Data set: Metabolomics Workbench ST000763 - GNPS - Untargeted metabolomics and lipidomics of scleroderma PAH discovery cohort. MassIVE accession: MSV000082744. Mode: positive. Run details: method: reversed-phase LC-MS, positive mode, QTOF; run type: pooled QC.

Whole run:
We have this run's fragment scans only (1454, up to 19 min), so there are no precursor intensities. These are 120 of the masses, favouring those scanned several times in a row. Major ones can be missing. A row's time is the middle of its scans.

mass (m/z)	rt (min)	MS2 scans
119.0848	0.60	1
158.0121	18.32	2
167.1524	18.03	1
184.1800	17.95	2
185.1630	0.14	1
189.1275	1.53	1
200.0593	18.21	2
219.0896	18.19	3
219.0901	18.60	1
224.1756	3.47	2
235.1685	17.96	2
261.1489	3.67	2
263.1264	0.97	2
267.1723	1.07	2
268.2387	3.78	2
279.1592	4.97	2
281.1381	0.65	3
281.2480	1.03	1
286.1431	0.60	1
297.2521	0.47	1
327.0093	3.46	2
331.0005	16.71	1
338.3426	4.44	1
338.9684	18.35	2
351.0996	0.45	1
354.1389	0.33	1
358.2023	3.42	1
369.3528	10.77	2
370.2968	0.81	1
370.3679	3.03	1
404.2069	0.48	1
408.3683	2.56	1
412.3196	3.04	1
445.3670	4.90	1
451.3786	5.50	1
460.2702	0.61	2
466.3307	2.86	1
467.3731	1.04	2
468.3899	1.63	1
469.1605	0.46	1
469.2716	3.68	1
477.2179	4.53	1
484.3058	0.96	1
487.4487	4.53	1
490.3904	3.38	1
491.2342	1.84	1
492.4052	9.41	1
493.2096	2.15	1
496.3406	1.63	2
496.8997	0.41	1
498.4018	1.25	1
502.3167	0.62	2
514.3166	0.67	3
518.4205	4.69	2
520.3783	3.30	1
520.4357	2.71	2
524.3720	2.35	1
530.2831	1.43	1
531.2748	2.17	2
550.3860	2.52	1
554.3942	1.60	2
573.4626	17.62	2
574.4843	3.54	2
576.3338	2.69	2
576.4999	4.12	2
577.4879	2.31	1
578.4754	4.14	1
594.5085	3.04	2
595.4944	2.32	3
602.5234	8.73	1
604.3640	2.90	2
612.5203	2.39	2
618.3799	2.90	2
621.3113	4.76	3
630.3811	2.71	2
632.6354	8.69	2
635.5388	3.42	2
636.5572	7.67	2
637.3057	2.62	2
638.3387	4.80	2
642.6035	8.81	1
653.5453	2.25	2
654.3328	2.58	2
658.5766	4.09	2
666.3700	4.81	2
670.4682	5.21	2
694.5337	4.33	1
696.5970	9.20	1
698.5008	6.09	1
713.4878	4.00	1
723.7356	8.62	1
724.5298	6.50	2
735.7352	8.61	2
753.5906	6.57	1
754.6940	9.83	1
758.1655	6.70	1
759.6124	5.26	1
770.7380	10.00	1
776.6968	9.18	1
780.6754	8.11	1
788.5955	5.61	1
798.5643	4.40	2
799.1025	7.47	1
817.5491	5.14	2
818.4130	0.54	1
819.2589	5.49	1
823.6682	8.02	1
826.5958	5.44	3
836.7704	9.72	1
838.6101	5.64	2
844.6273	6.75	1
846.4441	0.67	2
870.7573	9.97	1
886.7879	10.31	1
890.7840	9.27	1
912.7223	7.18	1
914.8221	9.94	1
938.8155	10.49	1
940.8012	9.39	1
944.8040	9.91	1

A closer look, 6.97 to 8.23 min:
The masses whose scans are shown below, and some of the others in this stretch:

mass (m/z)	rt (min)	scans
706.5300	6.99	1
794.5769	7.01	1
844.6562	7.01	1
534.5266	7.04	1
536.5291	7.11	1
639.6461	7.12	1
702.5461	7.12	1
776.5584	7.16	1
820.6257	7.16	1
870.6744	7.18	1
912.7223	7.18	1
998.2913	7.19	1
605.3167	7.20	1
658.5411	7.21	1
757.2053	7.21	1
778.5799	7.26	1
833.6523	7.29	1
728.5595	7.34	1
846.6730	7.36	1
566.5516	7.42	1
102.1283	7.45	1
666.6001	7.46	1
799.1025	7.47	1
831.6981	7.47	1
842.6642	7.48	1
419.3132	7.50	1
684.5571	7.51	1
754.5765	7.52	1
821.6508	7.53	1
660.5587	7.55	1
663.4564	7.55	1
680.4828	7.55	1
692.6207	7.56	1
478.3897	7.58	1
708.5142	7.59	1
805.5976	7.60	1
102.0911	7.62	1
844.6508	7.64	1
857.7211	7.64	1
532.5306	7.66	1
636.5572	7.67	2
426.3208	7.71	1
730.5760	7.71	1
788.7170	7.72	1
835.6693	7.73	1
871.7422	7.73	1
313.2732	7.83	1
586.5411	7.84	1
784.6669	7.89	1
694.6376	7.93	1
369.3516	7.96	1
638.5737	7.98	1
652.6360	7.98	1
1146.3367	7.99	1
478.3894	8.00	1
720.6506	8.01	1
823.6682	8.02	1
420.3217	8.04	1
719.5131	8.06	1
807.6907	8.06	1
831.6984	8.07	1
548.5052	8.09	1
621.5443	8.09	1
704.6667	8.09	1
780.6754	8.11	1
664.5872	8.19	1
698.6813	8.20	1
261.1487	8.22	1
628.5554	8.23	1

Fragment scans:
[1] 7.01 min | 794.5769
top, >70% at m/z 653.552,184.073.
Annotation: The ion is C45H81NO8P+. Class: Glycerophospholipids. This scan alone may not settle the call.
Annotated peaks: 653.552 = C43H73O4+; 184.073 = C5H15NO4P+

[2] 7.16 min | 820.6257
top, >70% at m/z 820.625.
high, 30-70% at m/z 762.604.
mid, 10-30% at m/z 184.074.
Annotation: Ion formula probably C48H87NO7P+. This scan alone may not settle the call.

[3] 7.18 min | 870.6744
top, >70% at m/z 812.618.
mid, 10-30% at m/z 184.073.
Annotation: Ion formula probably C48H93N3O8P+. This ion alone may not settle the call.
Annotated peaks: 812.618 = C46H87NO8P+ (C2H6N2 lost)

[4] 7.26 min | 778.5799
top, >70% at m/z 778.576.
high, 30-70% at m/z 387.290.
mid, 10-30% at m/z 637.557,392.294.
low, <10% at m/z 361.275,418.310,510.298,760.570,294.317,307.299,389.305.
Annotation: A weak lead: PE O-40:6, C45H80NO7P, [M+H]+.
Annotated peaks: 778.576 = precursor; 760.570 = C45H79NO6P+ (H2O lost); 637.557 = C43H73O3+; 510.298 = C27H45NO6P+; 387.290 = C25H39O3+; 361.275 = C23H37O3+

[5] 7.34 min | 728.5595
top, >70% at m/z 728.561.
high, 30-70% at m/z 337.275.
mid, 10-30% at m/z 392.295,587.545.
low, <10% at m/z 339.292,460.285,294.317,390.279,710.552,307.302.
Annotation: A weak lead: PE O-36:3, C41H78NO7P, [M+H]+.
Annotated peaks: 728.561 = precursor; 587.545 = C39H71O3+; 460.285 = C23H43NO6P+; 339.292 = C21H39O3+; 337.275 = C21H37O3+; 294.317 = C20H40N+

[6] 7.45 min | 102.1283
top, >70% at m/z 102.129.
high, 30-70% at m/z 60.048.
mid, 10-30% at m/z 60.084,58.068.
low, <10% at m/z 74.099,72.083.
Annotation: Ion formula probably C6H16N+.

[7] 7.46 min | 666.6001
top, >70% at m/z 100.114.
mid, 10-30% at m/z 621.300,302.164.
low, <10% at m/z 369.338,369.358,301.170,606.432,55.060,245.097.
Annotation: Ion formula probably C41H80NO5+. This scan alone may not settle the call.

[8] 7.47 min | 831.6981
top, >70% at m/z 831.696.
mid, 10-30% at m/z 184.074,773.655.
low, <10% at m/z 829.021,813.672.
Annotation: Likely the lipid SM 42:1;O3 (C47H95N2O7P, [M+H]+). This scan alone may not settle the call.
Annotated peaks: 831.696 = precursor; 773.655 = C44H90N2O6P+ (C3H6O lost); 184.074 = C5H15NO4P+

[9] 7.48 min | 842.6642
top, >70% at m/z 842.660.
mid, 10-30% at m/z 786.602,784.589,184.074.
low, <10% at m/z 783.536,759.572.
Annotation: Ion C48H93NO8P+, likely [M+H]+ of C48H92NO8P; structure open. Class: Glycerophospholipids.
Annotated peaks: 842.660 = precursor; 786.602 = C44H85NO8P+ (C4H8 lost); 784.589 = C44H83NO8P+ (C4H10 lost); 184.074 = C5H15NO4P+

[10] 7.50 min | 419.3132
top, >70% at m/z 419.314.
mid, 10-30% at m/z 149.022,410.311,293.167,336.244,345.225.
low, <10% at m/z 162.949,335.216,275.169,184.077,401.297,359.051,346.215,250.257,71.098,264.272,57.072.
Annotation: Ion formula probably C24H44NaO4+. This scan alone may not settle the call.

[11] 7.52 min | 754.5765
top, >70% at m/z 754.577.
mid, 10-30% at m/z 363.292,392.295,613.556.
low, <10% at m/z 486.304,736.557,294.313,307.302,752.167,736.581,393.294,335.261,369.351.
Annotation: A weak lead: PE O-38:4, C43H80NO7P, [M+H]+.
Annotated peaks: 754.577 = precursor; 613.556 = C41H73O3+; 363.292 = C23H39O3+; 335.261 = C21H35O3+; 307.302 = C21H39O+

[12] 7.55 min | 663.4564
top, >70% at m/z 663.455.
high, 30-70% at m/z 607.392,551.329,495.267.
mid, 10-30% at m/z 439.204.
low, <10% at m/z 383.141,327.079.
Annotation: Tris(2,4-di-tert-butylphenyl)phosphate, C42H63O4P, [M+H]+, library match (level 2). SMILES CC(C)(C)c1ccc(OP(=O)(Oc2ccc(C(C)(C)C)cc2C(C)(C)C)Oc2ccc(C(C)(C)C)cc2C(C)(C)C)c(C(C)(C)C)c1 Stereochemistry is not determined. Class: Organic acids and derivatives / Organic phosphoric acids and derivatives.
Annotated peaks: 663.455 = precursor; 607.392 = C38H56O4P+ (C4H8 lost); 551.329 = C34H48O4P+; 495.267 = C30H40O4P+; 439.204 = C26H32O4P+; 383.141 = C22H24O4P+

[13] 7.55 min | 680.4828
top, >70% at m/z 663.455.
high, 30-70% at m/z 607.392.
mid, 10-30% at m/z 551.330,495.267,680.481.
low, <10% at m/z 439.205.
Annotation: Comes out with scan 12, and the two masses fit one molecule, C42H63O4P, as [M+H]+ there and [M+NH4]+ here. [M+NH4]+ of C42H63O4P, probably Tris(2,4-di-tert-butylphenyl)phosphate, CC(C)(C)c1ccc(OP(=O)(Oc2ccc(C(C)(C)C)cc2C(C)(C)C)Oc2ccc(C(C)(C)C)cc2C(C)(C)C)c(C(C)(C)C)c1. Class: Organic phosphoric acids and derivatives.
Annotated peaks: 680.481 = precursor; 663.455 = C42H64O4P+ (NH3 lost); 607.392 = C38H56O4P+ (C4H11N lost); 551.330 = C34H48O4P+; 495.267 = C30H40O4P+; 439.205 = C26H32O4P+
Candidates for C42H63O4P [M+NH4]+, with the chance of each: Tris(2,4-di-tert-butylphenyl)phosphate, CC(C)(C)c1ccc(OP(=O)(Oc2ccc(C(C)(C)C)cc2C(C)(C)C)Oc2ccc(C(C)(C)C)cc2C(C)(C)C)c(C(C)(C)C)c1, p=0.73; tris(3,5-ditert-butylphenyl) phosphate, CC(C)(C)c1cc(OP(=O)(Oc2cc(C(C)(C)C)cc(C(C)(C)C)c2)Oc2cc(C(C)(C)C)cc(C(C)(C)C)c2)cc(C(C)(C)C)c1, p=0.04; something else, p=0.23

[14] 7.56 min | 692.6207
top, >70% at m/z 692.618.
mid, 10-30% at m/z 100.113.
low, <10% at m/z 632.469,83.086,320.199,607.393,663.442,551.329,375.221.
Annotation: Ion C43H82NO5+, likely [M+H]+ of C43H81NO5; structure open.
Annotated peaks: 692.618 = precursor; 100.113 = C6H14N+; 83.086 = C6H11+

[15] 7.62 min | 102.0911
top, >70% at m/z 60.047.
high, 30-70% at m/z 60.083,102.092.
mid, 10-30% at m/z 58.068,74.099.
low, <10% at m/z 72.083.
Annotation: Ion formula probably C5H12NO+.

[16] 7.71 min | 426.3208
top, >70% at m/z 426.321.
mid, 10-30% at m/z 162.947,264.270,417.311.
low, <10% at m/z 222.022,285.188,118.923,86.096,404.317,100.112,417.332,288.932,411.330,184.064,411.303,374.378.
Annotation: Low-mass fragments fit 100.112 C6H14N+, 86.096 C5H12N+. No formula scored well. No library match.

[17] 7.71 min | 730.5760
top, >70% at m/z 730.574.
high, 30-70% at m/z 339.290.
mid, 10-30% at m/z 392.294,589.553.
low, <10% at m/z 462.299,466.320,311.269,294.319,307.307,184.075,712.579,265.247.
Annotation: A weak lead: PE O-36:2, C41H80NO7P, [M+H]+.
Annotated peaks: 730.574 = precursor; 589.553 = C39H73O3+; 462.299 = C23H45NO6P+; 339.290 = C21H39O3+; 184.075 = C12H10NO+

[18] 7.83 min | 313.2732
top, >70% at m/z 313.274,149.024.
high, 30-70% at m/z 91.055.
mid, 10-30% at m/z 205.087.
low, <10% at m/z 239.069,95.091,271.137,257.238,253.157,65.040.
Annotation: Ion formula probably C19H37O3+. This scan alone may not settle the call.

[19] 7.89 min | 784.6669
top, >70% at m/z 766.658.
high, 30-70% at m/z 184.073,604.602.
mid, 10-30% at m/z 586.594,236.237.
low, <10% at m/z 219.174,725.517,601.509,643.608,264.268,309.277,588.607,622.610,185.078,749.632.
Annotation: Precursor loses H2O to 766.658, C6H12O6 to 604.602. No formula scored well. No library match.

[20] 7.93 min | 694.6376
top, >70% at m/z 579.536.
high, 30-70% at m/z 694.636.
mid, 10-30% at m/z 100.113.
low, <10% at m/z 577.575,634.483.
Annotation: Ion formula probably C43H84NO5+.
Annotated peaks: 694.636 = precursor; 579.536 = C37H71O4+; 100.113 = C6H14N+

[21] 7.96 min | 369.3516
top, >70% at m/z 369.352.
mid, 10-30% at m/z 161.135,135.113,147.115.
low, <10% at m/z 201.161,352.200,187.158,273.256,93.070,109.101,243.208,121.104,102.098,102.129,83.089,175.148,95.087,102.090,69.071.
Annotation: Ion formula probably C27H45+.

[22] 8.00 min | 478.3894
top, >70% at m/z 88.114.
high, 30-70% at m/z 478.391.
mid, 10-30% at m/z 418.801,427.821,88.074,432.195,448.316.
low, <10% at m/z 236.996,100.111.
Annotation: The ion is C29H52NO4+. This scan alone may not settle the call. Some main peaks are unassigned, so the spectrum may be mixed.

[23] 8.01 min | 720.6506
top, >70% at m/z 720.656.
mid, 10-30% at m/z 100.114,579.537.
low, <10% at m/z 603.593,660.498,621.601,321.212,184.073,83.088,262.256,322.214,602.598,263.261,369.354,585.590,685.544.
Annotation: Ion formula probably C45H86NO5+.

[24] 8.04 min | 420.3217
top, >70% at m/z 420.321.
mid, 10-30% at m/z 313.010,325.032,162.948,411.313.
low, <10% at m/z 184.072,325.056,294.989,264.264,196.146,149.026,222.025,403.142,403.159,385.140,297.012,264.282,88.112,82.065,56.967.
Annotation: Low-mass fragments fit 88.112 C5H14N+, 82.065 C5H8N+. No formula scored well. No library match.

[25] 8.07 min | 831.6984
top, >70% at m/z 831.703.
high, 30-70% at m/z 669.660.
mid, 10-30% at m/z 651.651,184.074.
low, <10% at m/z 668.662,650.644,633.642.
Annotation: A weak lead: SM 42:1;O3, C47H95N2O7P, [M+H]+. This scan alone may not settle the call.
Annotated peaks: 831.703 = precursor; 669.660 = C46H85O2+; 650.644 = C42H84NO3+; 184.074 = C5H15NO4P+

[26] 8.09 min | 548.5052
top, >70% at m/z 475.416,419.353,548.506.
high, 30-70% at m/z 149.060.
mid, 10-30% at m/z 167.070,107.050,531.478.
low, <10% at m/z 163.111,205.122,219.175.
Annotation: [M+NH4]+ of C35H62O3; probably Irganox 1076, CCCCCCCCCCCCCCCCCCOC(=O)CCc1cc(C(C)(C)C)c(O)c(C(C)(C)C)c1 or a near isomer. Class: Fatty Acyls.
Annotated peaks: 548.506 = precursor; 531.478 = C35H63O3+ (NH3 lost); 475.416 = C31H55O3+ (C4H11N lost); 419.353 = C27H47O3+; 205.122 = C13H17O2+; 167.070 = C9H11O3+; 163.111 = C11H15O+; 149.060 = C9H9O2+; 107.050 = C7H7O+
Candidates for C35H62O3 [M+NH4]+, with the chance of each: Irganox 1076, CCCCCCCCCCCCCCCCCCOC(=O)CCc1cc(C(C)(C)C)c(O)c(C(C)(C)C)c1, p=0.39; octadecyl 3-(2,3-ditert-butyl-4-hydroxyphenyl)propanoate, CCCCCCCCCCCCCCCCCCOC(=O)CCc1ccc(O)c(C(C)(C)C)c1C(C)(C)C, p=0.03; something else, p=0.58

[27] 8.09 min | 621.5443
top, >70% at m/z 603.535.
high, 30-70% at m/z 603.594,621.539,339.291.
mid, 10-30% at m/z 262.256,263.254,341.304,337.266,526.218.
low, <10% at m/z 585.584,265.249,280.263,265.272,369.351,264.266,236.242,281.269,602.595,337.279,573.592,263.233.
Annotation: Ion formula probably C39H73O5+.
Annotated peaks: 603.535 = C39H71O4+ (H2O lost); 341.304 = C21H41O3+; 339.291 = C21H39O3+

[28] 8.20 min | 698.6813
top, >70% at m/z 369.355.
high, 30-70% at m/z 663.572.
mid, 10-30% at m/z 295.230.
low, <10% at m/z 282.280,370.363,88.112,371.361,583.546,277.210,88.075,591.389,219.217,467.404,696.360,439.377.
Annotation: [M+NH4]+ of CE 20:0, C47H84O2 (rule-based lipid annotation).
Annotated peaks: 583.546 = C40H71O2+; 369.355 = C27H45+; 282.280 = C18H36NO+; 88.112 = C5H14N+

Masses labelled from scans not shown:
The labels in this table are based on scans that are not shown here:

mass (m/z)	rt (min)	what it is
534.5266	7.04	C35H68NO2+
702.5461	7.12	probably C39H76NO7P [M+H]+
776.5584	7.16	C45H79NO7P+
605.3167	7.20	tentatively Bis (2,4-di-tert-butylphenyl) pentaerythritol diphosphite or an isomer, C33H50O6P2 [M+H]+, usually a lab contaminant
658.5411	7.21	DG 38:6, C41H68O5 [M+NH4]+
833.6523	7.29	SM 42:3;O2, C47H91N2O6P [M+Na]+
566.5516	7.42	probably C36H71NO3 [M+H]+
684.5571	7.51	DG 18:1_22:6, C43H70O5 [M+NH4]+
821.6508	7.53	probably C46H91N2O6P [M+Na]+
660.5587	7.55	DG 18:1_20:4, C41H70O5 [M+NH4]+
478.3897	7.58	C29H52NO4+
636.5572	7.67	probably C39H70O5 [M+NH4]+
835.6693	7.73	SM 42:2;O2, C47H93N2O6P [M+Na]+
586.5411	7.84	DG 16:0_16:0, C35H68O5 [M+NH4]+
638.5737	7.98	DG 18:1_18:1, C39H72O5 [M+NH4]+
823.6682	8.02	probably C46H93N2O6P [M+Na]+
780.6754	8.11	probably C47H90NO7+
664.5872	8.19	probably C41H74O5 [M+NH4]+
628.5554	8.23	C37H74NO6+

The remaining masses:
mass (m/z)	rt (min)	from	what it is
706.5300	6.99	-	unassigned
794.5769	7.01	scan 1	probably C45H81NO8P+
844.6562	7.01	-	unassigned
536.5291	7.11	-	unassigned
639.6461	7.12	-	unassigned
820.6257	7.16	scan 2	tentatively C48H87NO7P+
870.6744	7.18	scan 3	tentatively C48H93N3O8P+
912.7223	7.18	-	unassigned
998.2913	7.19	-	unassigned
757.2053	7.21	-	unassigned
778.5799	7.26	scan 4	tentatively PE O-40:6, C45H80NO7P [M+H]+
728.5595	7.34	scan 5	tentatively PE O-36:3, C41H78NO7P [M+H]+
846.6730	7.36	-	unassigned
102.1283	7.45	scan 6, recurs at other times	tentatively C6H16N+ (perhaps background, or a peak's tail)
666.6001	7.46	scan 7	tentatively C41H80NO5+
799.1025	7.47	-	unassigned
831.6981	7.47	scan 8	likely SM 42:1;O3, C47H95N2O7P [M+H]+
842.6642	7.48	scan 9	probably C48H92NO8P [M+H]+
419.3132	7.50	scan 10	tentatively C24H44NaO4+
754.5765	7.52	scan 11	tentatively PE O-38:4, C43H80NO7P [M+H]+
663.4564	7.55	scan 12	putatively Tris(2,4-di-tert-butylphenyl)phosphate, C42H63O4P [M+H]+, usually a lab contaminant
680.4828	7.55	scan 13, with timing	probably [M+NH4]+ of the molecule that gives 663.4564 (putatively Tris(2,4-di-tert-butylphenyl)phosphate), usually a lab contaminant
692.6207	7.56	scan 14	probably C43H81NO5 [M+H]+
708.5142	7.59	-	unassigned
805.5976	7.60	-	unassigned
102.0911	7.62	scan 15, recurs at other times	tentatively C5H12NO+ (perhaps background, or a peak's tail)
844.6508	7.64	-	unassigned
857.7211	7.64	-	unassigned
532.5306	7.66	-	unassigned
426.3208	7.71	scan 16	unassigned
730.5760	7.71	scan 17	tentatively PE O-36:2, C41H80NO7P [M+H]+
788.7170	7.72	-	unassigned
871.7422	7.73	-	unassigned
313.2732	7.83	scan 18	tentatively C19H37O3+
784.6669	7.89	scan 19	unassigned
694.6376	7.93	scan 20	tentatively C43H84NO5+
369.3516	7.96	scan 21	tentatively C27H45+
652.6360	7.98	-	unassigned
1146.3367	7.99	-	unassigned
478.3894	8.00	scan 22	probably C29H52NO4+ (the spectrum may be mixed)
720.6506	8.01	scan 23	tentatively C45H86NO5+
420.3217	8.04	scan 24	unassigned
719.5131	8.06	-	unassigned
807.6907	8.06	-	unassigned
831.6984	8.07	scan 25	tentatively SM 42:1;O3, C47H95N2O7P [M+H]+
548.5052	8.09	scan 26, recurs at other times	likely Irganox 1076 or an isomer, C35H62O3 [M+NH4]+, usually a lab contaminant (perhaps background, or a peak's tail)
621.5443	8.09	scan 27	tentatively C39H73O5+
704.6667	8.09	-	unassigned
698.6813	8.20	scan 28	CE 20:0, C47H84O2 [M+NH4]+
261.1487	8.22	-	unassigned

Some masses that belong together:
- At 7.55 min, 2 masses probably come from one molecule, putatively Tris(2,4-di-tert-butylphenyl)phosphate (C42H63O4P), usually a lab contaminant: 663.4564 [M+H]+ and 680.4828 [M+NH4]+.